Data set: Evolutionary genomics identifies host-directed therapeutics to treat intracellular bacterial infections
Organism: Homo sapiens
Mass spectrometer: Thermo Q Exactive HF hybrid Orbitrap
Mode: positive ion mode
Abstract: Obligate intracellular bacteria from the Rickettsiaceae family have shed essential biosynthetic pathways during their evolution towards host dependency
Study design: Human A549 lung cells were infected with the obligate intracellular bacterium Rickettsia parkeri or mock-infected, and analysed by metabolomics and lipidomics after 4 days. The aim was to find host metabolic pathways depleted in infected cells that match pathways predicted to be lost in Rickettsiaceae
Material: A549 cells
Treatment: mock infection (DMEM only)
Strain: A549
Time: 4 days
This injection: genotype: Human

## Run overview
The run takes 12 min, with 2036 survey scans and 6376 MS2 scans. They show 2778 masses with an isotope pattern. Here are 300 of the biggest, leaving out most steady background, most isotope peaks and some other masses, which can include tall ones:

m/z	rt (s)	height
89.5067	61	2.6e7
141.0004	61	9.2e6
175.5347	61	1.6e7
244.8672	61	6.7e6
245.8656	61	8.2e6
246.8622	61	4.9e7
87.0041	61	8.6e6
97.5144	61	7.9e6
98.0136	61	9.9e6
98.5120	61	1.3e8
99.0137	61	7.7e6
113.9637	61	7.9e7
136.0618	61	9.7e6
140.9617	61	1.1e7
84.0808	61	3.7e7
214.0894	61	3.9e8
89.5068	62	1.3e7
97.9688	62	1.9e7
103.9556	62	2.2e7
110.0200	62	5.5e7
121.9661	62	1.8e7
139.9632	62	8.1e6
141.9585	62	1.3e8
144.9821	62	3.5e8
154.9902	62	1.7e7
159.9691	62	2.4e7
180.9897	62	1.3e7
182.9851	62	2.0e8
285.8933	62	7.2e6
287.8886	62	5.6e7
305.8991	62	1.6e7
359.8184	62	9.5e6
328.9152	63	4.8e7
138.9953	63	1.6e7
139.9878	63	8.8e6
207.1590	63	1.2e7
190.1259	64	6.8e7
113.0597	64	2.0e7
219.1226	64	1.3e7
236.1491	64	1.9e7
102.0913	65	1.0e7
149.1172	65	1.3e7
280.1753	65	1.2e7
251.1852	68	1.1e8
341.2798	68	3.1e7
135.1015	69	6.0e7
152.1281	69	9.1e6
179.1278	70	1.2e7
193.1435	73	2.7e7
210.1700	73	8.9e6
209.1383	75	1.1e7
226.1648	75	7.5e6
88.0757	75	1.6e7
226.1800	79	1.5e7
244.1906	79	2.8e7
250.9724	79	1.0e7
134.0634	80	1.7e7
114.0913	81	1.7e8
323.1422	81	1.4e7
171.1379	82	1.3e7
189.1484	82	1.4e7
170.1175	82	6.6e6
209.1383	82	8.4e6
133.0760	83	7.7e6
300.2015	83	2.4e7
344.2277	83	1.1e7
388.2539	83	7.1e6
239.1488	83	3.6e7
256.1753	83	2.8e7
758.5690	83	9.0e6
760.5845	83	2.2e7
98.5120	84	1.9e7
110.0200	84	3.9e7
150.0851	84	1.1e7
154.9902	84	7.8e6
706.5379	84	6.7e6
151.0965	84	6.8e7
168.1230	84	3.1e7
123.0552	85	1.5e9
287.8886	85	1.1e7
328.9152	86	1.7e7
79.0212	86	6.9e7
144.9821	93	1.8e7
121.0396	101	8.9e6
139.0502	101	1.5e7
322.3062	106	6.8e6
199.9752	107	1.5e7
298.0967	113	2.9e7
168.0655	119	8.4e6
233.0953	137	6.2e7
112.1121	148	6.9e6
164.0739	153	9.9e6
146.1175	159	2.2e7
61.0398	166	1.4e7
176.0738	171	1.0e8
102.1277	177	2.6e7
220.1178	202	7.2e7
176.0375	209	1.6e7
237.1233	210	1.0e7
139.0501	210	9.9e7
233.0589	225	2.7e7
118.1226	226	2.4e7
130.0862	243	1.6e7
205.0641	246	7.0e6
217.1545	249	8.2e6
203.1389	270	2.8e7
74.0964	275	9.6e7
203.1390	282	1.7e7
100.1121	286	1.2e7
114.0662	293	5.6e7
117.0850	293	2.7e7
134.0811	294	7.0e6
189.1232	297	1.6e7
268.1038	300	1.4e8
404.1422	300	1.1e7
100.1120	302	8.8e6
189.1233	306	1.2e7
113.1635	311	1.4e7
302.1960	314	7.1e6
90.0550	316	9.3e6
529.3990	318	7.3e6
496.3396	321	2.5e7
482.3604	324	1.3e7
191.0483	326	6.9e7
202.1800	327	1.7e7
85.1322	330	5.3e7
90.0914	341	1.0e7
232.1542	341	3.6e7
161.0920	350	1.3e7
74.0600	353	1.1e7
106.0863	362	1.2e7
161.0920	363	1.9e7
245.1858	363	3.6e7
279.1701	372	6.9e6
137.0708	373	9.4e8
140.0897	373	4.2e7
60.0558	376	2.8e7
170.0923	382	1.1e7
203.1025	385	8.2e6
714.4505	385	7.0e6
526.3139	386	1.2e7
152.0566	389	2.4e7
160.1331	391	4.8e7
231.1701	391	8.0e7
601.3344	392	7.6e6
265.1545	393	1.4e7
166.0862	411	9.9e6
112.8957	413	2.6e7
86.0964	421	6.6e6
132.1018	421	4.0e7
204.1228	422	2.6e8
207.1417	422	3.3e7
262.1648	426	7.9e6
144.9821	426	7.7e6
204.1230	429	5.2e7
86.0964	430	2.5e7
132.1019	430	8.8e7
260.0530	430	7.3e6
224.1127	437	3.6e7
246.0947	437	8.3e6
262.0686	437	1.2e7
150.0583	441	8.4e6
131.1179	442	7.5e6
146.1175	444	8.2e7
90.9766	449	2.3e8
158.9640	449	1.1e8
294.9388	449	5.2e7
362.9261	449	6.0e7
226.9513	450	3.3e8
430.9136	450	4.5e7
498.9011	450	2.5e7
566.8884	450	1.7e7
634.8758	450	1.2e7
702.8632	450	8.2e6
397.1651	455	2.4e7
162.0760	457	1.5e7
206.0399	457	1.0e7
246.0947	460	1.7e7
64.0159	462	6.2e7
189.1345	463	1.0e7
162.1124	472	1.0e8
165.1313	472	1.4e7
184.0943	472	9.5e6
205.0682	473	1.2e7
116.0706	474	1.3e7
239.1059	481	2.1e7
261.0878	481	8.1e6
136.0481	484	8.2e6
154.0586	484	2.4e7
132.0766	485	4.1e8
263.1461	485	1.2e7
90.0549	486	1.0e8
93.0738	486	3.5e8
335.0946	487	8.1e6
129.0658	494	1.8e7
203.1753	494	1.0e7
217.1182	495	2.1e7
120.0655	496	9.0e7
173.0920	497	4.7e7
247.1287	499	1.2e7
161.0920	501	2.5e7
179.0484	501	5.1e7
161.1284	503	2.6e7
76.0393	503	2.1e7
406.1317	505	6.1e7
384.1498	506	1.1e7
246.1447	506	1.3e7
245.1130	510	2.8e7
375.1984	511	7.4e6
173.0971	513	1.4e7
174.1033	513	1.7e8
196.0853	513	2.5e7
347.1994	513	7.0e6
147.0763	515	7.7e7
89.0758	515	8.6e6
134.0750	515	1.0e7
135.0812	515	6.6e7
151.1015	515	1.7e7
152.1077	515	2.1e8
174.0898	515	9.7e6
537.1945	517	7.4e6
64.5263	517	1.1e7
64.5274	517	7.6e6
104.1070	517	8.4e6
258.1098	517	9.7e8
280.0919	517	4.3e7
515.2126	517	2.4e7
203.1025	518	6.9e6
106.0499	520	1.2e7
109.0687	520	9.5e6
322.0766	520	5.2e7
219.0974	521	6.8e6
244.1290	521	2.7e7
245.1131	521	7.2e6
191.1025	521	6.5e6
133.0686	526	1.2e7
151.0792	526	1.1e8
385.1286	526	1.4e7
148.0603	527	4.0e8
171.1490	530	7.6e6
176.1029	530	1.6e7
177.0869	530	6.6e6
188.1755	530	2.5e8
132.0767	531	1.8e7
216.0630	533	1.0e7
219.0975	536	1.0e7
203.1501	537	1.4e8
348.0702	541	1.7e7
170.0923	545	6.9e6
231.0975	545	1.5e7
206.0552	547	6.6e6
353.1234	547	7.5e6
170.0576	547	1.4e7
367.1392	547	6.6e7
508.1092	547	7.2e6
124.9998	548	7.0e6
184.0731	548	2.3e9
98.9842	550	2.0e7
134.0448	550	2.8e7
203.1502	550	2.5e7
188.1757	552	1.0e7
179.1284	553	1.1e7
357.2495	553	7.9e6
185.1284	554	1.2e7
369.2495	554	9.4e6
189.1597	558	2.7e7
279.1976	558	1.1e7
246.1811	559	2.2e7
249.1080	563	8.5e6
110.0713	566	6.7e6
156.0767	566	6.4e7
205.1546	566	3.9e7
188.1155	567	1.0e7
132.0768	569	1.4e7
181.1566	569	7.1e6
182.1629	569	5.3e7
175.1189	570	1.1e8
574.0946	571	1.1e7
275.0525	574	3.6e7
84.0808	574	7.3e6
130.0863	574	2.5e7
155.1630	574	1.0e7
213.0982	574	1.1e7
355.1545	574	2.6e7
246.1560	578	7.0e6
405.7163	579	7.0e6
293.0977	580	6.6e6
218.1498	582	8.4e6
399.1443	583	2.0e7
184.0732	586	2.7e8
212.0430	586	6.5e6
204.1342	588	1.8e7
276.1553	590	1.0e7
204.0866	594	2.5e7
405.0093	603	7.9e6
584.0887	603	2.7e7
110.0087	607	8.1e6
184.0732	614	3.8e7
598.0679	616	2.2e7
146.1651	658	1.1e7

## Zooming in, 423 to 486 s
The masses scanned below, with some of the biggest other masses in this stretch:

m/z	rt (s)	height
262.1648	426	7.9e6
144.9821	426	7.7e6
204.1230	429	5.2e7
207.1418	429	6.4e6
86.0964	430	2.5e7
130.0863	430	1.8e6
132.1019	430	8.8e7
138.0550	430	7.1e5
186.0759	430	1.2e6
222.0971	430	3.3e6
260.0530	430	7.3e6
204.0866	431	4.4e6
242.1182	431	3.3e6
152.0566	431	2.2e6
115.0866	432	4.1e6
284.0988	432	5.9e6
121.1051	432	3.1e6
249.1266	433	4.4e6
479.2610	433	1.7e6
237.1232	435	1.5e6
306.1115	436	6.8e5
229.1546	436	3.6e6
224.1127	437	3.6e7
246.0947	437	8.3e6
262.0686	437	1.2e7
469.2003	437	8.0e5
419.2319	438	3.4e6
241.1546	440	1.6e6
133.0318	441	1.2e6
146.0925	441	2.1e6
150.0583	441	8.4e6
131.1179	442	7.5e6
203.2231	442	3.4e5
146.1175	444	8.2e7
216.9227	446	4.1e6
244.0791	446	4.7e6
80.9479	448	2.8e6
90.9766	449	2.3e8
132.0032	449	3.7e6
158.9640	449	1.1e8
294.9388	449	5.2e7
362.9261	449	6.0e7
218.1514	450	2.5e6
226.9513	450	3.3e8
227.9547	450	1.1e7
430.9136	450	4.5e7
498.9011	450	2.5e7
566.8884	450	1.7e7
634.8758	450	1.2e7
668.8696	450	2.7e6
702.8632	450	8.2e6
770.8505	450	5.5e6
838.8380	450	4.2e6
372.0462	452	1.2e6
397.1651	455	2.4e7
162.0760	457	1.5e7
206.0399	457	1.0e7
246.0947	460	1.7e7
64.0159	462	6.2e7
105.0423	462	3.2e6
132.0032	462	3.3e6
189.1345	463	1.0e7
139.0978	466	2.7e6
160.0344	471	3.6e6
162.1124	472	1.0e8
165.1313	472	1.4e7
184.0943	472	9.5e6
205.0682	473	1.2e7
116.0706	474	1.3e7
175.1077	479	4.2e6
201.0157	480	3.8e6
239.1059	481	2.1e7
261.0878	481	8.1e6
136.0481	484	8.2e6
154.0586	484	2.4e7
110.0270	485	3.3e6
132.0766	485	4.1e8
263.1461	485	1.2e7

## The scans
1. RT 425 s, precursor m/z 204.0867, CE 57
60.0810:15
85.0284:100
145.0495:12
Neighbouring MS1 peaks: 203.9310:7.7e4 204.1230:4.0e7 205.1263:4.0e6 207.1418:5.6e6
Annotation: Fragment formulas: 145.0495 C6H9O4+, 85.0284 C4H5O2+, 60.0810 C3H10N+. Ion formula C8H14NO5+; adduct and structure open.

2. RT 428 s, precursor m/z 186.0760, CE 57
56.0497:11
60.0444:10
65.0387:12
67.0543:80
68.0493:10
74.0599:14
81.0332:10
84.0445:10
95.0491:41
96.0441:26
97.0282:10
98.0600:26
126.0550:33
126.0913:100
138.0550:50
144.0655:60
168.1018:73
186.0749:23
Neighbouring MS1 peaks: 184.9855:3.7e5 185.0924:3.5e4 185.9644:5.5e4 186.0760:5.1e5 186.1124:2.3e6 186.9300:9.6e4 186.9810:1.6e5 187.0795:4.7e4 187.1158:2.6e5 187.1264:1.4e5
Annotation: Ion formula C8H12NO4+; adduct and structure open. Possibly formed in the source.

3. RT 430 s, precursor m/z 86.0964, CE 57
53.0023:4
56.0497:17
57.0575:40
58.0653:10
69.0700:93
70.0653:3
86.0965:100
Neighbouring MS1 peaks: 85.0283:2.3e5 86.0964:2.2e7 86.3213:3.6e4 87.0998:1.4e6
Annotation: Peaks explained: 69.0700 C5H9+, 56.0497 C3H6N+. Ion formula C5H12N+; adduct and structure open.

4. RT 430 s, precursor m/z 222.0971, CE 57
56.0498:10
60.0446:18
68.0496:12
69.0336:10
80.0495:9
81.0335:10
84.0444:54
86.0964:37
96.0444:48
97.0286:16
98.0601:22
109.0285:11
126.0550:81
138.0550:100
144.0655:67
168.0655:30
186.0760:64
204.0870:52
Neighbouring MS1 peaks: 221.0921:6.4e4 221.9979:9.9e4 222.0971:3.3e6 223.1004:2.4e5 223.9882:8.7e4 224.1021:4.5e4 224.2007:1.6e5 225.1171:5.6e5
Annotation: Peaks explained: 138.0550 C7H8NO2+, 126.0550 C6H8NO2+. N-acetylglucosamine, C8H15NO6, [M+H]+, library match (level 2). SMILES CC(=O)NC1C(O)OC(CO)C(O)C1O Alternative with the same formula: N-Acetyl-D-Mannosamine (CC(O)=NC(C=O)C(O)C(O)C(O)CO).

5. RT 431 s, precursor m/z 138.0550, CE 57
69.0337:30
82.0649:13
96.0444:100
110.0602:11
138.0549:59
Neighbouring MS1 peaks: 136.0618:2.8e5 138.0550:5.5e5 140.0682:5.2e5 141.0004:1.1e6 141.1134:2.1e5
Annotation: Peaks explained: 110.0602 C6H8NO+, 96.0444 C5H6NO+, 82.0649 C5H8N+, 69.0337 C4H5O+. Ion formula C7H8NO2+; adduct and structure open. Possibly formed in the source.

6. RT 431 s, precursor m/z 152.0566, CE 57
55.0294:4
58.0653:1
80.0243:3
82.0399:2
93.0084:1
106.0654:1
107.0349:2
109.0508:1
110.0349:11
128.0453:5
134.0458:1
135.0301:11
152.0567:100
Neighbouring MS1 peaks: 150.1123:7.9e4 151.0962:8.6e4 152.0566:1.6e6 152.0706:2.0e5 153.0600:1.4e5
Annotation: Fragment formulas: 135.0301 C5H3N4O+, 110.0349 C4H4N3O+. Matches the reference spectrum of guanine. Formula C5H5N5O, ion [M+H]+, structure Nc1nc2nc[nH]c2c(=O)[nH]1.

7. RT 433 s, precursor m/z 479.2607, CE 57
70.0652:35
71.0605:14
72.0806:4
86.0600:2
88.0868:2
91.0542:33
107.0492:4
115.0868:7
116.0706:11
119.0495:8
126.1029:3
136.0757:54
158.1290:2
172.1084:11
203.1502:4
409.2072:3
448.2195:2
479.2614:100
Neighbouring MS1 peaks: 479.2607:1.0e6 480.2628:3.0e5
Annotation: Ion C22H35N6O6+, likely [M+H]+ of C22H34N6O6; structure open.

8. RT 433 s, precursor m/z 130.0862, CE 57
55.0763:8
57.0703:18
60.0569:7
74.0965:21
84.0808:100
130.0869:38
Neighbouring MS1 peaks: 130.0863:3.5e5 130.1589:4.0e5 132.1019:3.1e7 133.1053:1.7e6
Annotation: Mass differences fit CH2O2 to 84.0808. Assigned product ions: 84.0808 C5H10N+, 74.0965 C4H12N+, 57.0703 C4H9+. Ion C6H12NO2+, likely [M+H]+ of C6H11NO2; structure open. The spectrum may be mixed.
Ranked candidates for C6H11NO2 [M+H]+:
  cycloleucine, NC1(C(=O)O)CCCC1: 0.32
  something else: 0.68

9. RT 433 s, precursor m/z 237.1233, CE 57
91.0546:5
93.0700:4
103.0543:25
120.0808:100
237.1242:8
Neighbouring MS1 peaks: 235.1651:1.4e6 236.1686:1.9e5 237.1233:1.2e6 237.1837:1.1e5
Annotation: Peaks explained: 120.0808 C8H10N+, 103.0543 C8H7+, 91.0546 C7H7+. Ion C12H17N2O3+, likely [M+H]+ of C12H16N2O3; structure open.

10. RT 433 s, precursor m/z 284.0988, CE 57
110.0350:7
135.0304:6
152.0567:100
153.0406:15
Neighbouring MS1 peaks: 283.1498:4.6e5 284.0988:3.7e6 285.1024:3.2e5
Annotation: Fragment formulas: 153.0406 C5H5N4O2+, 152.0567 C5H6N5O+, 135.0304 C5H3N4O+, 110.0350 C4H4N3O+. Ion C10H14N5O5+, likely [M+H]+ of C10H13N5O5; structure open.
Ranked candidates for C10H13N5O5 [M+H]+:
  Guanosine, Nc1nc2c(ncn2C2OC(CO)C(O)C2O)c(=O)[nH]1: 0.43
  something else: 0.57

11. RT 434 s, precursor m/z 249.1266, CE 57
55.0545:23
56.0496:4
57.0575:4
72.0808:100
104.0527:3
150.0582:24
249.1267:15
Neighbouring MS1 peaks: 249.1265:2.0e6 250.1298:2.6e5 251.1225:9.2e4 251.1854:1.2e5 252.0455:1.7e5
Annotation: Characteristic ions: 72.0808 valine immonium. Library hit: CSCCC(NC(=O)C(N)C(C)C)C(=O)O; C10H20N2O3S; [M+H]+.

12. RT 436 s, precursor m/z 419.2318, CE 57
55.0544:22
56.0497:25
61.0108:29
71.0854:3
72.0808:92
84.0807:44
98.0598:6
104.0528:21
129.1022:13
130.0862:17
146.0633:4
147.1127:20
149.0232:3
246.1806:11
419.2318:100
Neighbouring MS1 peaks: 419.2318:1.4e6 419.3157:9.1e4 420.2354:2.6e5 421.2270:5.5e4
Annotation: Assigned ions: 84.0807 C5H10N+, 72.0808 C4H10N+, 61.0108 C2H5S+. Ion C18H35N4O5S+, likely [M+H]+ of C18H34N4O5S; structure open. Likely class: Polypeptides.
Ranked candidates for C18H34N4O5S [M+H]+:
  CSCCC(NC(C)=O)C(=O)NC(C(=O)NC(CCCCN)C(=O)O)C(C)C (in silico): 0.22
  something else: 0.78

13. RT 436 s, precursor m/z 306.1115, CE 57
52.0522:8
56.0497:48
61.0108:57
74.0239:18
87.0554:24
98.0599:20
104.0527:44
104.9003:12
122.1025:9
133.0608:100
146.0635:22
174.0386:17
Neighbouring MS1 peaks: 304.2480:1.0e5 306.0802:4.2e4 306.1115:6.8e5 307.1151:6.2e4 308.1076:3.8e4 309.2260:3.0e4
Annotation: Fragment formulas: 133.0608 C4H9N2O3+, 61.0108 C2H5S+, 56.0497 C3H6N+. Tentatively N(alpha)-acetyl-methionyl-asparagine, CSCCC(NC(C)=O)C(=O)NC(CC(N)=O)C(=O)O or a related isomer (C11H19N3O5S, [M+H]+). Likely class: Carboxylic acids and derivatives.

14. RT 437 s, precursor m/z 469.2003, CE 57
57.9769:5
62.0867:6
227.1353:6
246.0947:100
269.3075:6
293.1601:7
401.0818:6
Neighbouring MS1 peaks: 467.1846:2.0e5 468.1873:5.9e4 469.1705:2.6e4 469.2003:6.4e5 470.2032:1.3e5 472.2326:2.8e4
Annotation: Best ion formula, uncertain: C16H34N2NaO12+. Another ion of the same compound would help confirm this.

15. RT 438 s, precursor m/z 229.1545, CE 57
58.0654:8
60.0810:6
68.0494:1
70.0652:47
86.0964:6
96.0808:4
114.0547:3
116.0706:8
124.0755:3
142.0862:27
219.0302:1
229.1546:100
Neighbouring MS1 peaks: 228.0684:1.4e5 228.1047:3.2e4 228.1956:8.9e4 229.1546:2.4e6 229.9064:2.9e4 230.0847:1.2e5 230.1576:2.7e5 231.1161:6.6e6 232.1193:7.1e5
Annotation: Assigned product ions: 142.0862 C7H12NO2+, 116.0706 C5H10NO2+, 70.0652 C4H8N+, 58.0654 C3H8N+. [M]+ of C11H21N2O3; best candidate, uncertain: Tmap, CC(C(=O)N1CCCC1C(=O)[O-])[N+](C)(C)C.
Ranked candidates for C11H20N2O3 [M]+:
  Tmap, CC(C(=O)N1CCCC1C(=O)[O-])[N+](C)(C)C: 0.68
  something else: 0.32

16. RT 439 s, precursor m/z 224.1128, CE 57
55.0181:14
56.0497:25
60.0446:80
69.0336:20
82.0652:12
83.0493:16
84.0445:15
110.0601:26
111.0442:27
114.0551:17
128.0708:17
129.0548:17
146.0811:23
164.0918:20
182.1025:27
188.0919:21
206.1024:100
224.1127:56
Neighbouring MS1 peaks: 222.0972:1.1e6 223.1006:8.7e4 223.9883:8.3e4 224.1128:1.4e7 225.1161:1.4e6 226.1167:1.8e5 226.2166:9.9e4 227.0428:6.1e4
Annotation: Assigned product ions: 206.1024 C8H16NO5+, 111.0442 C6H7O2+, 60.0446 C2H6NO+. Ion C8H18NO6+, likely [M+H]+ of C8H17NO6; structure open.
Ranked candidates for C8H17NO6 [M+H]+:
  N-(1,3,4,5,6-pentahydroxyhexan-2-yl)acetamide, CC(=O)NC(CO)C(O)C(O)C(O)CO: 0.45
  N-[(2S,3R,4R,5R)-2,3,4,5,6-pentahydroxyhexyl]acetamide, CC(=O)NCC(O)C(O)C(O)C(O)CO: 0.10
  CC(=O)NC(CO)C(O)C(CO)OCO: 0.04
  something else: 0.41

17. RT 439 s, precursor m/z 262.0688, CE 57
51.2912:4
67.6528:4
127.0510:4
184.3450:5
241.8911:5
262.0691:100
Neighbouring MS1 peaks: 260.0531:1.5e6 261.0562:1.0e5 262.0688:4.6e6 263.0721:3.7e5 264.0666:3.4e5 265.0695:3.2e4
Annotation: Appears at about the same time as scan 16, and the two masses fit one molecule, C8H17NO6, as [M+H]+ there and [M+K]+ here. The ion is then C8H17KNO6+.

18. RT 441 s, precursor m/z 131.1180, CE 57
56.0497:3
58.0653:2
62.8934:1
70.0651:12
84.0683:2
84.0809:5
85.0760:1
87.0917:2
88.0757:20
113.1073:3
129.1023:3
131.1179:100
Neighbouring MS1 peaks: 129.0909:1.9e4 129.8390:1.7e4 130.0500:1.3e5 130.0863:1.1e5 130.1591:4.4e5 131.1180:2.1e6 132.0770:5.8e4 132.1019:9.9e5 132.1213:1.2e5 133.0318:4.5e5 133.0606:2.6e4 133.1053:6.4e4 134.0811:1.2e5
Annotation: Peaks explained: 88.0757 C4H10NO+, 84.0809 C5H10N+, 70.0651 C4H8N+. [M+H]+ of C6H14N2O. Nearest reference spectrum 1-Piperazineethanol, N1CCN(CCO)CC1; the fit is partial, so an isomer is as likely.

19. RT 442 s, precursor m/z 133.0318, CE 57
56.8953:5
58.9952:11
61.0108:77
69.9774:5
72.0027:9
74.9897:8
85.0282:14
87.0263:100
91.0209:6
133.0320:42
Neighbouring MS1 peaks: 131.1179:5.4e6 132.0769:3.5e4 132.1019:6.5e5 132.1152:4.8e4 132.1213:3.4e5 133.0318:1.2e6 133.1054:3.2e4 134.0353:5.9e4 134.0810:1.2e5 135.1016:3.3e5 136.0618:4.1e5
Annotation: Fragment formulas: 87.0263 C4H7S+, 61.0108 C2H5S+. Ion formula C5H9O2S+; adduct and structure open.

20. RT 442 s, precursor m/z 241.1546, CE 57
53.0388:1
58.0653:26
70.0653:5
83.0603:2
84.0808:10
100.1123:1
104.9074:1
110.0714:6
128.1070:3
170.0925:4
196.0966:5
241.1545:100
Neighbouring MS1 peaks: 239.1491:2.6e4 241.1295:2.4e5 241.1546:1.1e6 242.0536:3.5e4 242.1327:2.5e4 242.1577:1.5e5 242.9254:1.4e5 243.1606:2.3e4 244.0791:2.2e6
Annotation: Assigned product ions: 196.0966 C10H14NO3+, 84.0808 C5H10N+, 70.0653 C4H8N+, 58.0653 C3H8N+. Ion formula C12H21N2O3+; adduct and structure open. Likely class: Carboxylic acids and derivatives.

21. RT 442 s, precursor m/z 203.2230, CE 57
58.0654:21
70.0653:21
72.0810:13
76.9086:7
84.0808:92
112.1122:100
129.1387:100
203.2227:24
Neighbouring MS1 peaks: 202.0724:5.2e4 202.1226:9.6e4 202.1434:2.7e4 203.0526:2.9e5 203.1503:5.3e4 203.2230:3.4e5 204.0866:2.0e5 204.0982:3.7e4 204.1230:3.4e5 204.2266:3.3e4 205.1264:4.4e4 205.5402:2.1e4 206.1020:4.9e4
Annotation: Peaks explained: 129.1387 C7H17N2+, 84.0808 C5H10N+, 70.0653 C4H8N+. C10H26N4, seen as [M+H]+. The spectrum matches Spermine, N(CCCN)CCCCNCCCN (MSI level 2).

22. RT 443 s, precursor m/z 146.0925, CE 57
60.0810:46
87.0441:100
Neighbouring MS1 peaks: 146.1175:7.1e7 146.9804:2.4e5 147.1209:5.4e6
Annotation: Fragment formulas: 87.0441 C4H7O2+, 60.0810 C3H10N+. Ion formula C5H12N3O2+; adduct and structure open.
Ranked candidates for C5H11N3O2 [M+H]+:
  4-guanidinobutanoic acid, NC(N)=NCCCC(=O)O: 0.26
  something else: 0.74

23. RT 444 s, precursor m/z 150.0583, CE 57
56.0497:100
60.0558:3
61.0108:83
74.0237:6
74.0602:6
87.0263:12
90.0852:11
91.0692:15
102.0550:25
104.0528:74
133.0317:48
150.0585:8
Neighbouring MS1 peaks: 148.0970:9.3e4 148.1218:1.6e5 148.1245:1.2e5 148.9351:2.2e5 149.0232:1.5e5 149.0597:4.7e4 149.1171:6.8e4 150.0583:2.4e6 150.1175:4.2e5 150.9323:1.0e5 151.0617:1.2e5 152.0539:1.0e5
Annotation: Fragment formulas: 61.0108 C2H5S+, 56.0497 C3H6N+. Neutral formula C5H11NO2S ([M+H]+); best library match Methionine, SMILES S(C)CCC(N)C(=O)O.

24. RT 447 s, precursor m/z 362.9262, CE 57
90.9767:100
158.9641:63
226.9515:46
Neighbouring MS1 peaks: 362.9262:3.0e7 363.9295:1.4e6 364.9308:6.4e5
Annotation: Likely salt cluster ion.

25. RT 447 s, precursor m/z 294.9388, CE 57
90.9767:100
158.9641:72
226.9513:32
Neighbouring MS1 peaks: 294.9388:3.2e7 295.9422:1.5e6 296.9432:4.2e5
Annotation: Likely salt cluster ion.

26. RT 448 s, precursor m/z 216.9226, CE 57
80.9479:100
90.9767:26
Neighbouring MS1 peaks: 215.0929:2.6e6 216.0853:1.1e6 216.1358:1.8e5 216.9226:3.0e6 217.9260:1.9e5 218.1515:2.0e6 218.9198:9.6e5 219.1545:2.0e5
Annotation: Reads as salt cluster ion (C2H2O4ClNa4+).

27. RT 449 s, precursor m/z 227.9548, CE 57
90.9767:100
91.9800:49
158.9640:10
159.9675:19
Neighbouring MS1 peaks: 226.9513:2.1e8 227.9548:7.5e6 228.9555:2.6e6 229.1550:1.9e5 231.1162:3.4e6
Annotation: Likely inorganic or metal-containing ion.

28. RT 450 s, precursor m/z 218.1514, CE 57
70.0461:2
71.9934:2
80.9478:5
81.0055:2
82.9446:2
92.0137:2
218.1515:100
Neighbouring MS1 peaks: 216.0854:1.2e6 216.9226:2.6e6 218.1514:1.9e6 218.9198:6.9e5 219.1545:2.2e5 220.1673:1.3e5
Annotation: Ion formula C12H21NNaO+; adduct and structure open. Another ion of the same compound would help confirm this.

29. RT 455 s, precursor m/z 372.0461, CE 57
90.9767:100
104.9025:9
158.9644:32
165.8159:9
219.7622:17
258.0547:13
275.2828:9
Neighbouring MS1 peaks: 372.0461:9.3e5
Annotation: Likely inorganic or metal-containing ion.

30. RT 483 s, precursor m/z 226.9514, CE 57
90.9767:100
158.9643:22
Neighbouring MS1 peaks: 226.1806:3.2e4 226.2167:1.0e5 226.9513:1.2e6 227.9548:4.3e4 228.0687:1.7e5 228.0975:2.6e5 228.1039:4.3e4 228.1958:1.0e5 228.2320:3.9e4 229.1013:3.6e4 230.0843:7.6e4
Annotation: Likely salt cluster ion.

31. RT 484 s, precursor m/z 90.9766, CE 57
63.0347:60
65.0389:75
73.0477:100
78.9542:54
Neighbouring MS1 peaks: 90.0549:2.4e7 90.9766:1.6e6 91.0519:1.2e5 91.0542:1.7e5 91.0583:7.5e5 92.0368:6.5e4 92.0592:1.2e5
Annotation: Likely salt cluster ion.

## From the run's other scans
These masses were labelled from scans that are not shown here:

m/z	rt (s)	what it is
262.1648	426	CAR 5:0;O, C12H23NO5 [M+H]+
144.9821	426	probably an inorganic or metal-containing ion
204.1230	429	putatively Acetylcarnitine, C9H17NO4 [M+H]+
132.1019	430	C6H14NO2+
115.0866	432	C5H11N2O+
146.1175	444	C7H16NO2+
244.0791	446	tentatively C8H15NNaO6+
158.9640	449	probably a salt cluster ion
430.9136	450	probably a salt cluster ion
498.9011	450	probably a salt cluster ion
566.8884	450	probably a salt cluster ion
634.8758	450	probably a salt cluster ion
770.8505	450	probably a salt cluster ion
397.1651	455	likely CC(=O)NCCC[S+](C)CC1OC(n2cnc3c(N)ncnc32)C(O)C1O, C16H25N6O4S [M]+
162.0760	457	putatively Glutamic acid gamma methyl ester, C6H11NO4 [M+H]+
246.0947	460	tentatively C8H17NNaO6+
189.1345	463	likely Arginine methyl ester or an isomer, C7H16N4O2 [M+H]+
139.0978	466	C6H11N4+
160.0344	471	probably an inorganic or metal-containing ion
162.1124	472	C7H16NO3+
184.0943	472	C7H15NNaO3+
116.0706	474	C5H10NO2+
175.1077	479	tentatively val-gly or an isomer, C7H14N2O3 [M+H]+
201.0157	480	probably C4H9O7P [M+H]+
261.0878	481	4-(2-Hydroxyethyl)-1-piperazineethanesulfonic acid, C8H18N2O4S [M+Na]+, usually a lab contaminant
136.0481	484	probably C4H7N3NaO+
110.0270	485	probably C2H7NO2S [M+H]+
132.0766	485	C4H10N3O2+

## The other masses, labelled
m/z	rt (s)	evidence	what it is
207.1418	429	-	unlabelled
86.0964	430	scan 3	C5H12N+
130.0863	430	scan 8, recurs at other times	probably C6H11NO2 [M+H]+ (the spectrum may be mixed) (perhaps background, or a peak's tail)
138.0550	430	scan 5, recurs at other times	C7H8NO2+ (perhaps background, or a peak's tail)
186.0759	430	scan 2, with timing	probably [M+H-2H2O]+ of the molecule that gives 222.0971 (putatively N-acetylglucosamine or an isomer)
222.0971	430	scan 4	putatively N-acetylglucosamine or an isomer, C8H15NO6 [M+H]+
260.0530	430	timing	probably [M+K]+ of the molecule that gives 222.0971 (putatively N-acetylglucosamine or an isomer)
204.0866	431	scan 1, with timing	C8H14NO5+, probably an in-source fragment of the molecule that gives 222.0971 (putatively N-acetylglucosamine or an isomer)
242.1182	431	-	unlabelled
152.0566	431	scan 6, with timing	putatively guanine, C5H5N5O [M+H]+, though it may just be an in-source fragment of the molecule that gives 284.0988 (C10H13N5O5)
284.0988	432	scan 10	probably C10H13N5O5 [M+H]+
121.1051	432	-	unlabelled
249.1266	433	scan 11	putatively CSCCC(NC(=O)C(N)C(C)C)C(=O)O, C10H20N2O3S [M+H]+
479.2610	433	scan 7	probably C22H34N6O6 [M+H]+
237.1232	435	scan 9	probably C12H16N2O3 [M+H]+
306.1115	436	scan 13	tentatively N(alpha)-acetyl-methionyl-asparagine or an isomer, C11H19N3O5S [M+H]+
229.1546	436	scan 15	tentatively Tmap, C11H21N2O3 [M]+
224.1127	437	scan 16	probably C8H17NO6 [M+H]+
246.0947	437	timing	probably [M+Na]+ of the molecule that gives 224.1127 (C8H17NO6)
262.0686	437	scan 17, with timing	probably [M+K]+ of the molecule that gives 224.1127 (C8H17NO6)
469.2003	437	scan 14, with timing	probably [2M+Na]+ of the molecule that gives 224.1127 (C8H17NO6)
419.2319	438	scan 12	probably C18H34N4O5S [M+H]+
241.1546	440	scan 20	C12H21N2O3+
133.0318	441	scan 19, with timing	probably [M+H-NH3]+ of the molecule that gives 150.0583 (putatively Methionine)
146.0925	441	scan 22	C5H12N3O2+
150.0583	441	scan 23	putatively Methionine, C5H11NO2S [M+H]+
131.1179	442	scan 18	tentatively 1-Piperazineethanol or an isomer, C6H14N2O [M+H]+, usually a lab contaminant
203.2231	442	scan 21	putatively Spermine, C10H26N4 [M+H]+
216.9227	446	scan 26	probably a salt cluster ion
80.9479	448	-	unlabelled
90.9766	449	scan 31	probably a salt cluster ion
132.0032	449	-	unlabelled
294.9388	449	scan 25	probably a salt cluster ion
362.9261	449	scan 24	probably a salt cluster ion
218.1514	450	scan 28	probably C12H21NNaO+
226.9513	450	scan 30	probably a salt cluster ion
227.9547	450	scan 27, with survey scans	probably an isotope peak of 226.9513
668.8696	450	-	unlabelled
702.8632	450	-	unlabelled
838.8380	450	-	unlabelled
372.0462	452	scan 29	probably an inorganic or metal-containing ion
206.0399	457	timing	probably [M+2Na-H]+ of the molecule that gives 162.0760 (putatively Glutamic acid gamma methyl ester)
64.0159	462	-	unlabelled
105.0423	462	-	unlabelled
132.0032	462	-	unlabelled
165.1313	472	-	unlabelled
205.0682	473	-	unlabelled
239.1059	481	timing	probably [M+H]+ of the molecule that gives 261.0878 (C8H18N2O4S), usually a lab contaminant
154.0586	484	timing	probably [M+Na]+ of the molecule that gives 132.0766 (C4H9N3O2)
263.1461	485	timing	probably [2M+H]+ of the molecule that gives 132.0766 (C4H9N3O2)

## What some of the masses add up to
- At 430 s, 4 masses probably come from one molecule, putatively N-acetylglucosamine or an isomer (C8H15NO6): 222.0971 [M+H]+, 260.0530 [M+K]+, 186.0759 [M+H-2H2O]+ and 204.0866 fragment.
- At 437 s, 4 masses probably come from one molecule, C8H17NO6: 224.1127 [M+H]+, 246.0947 [M+Na]+, 262.0686 [M+K]+ and 469.2003 [2M+Na]+.
- At 441 s, 2 masses probably come from one molecule, putatively Methionine (C5H11NO2S): 150.0583 [M+H]+ and 133.0318 [M+H-NH3]+.
- At 457 s, 2 masses probably come from one molecule, putatively Glutamic acid gamma methyl ester (C6H11NO4): 162.0760 [M+H]+ and 206.0399 [M+2Na-H]+.
- At 481 s, 2 masses probably come from one molecule, 4-(2-Hydroxyethyl)-1-piperazineethanesulfonic acid (C8H18N2O4S), usually a lab contaminant: 261.0878 [M+Na]+ and 239.1059 [M+H]+.
- At 485 s, 3 masses probably come from one molecule, C4H9N3O2: 132.0766 [M+H]+, 154.0586 [M+Na]+ and 263.1461 [2M+H]+.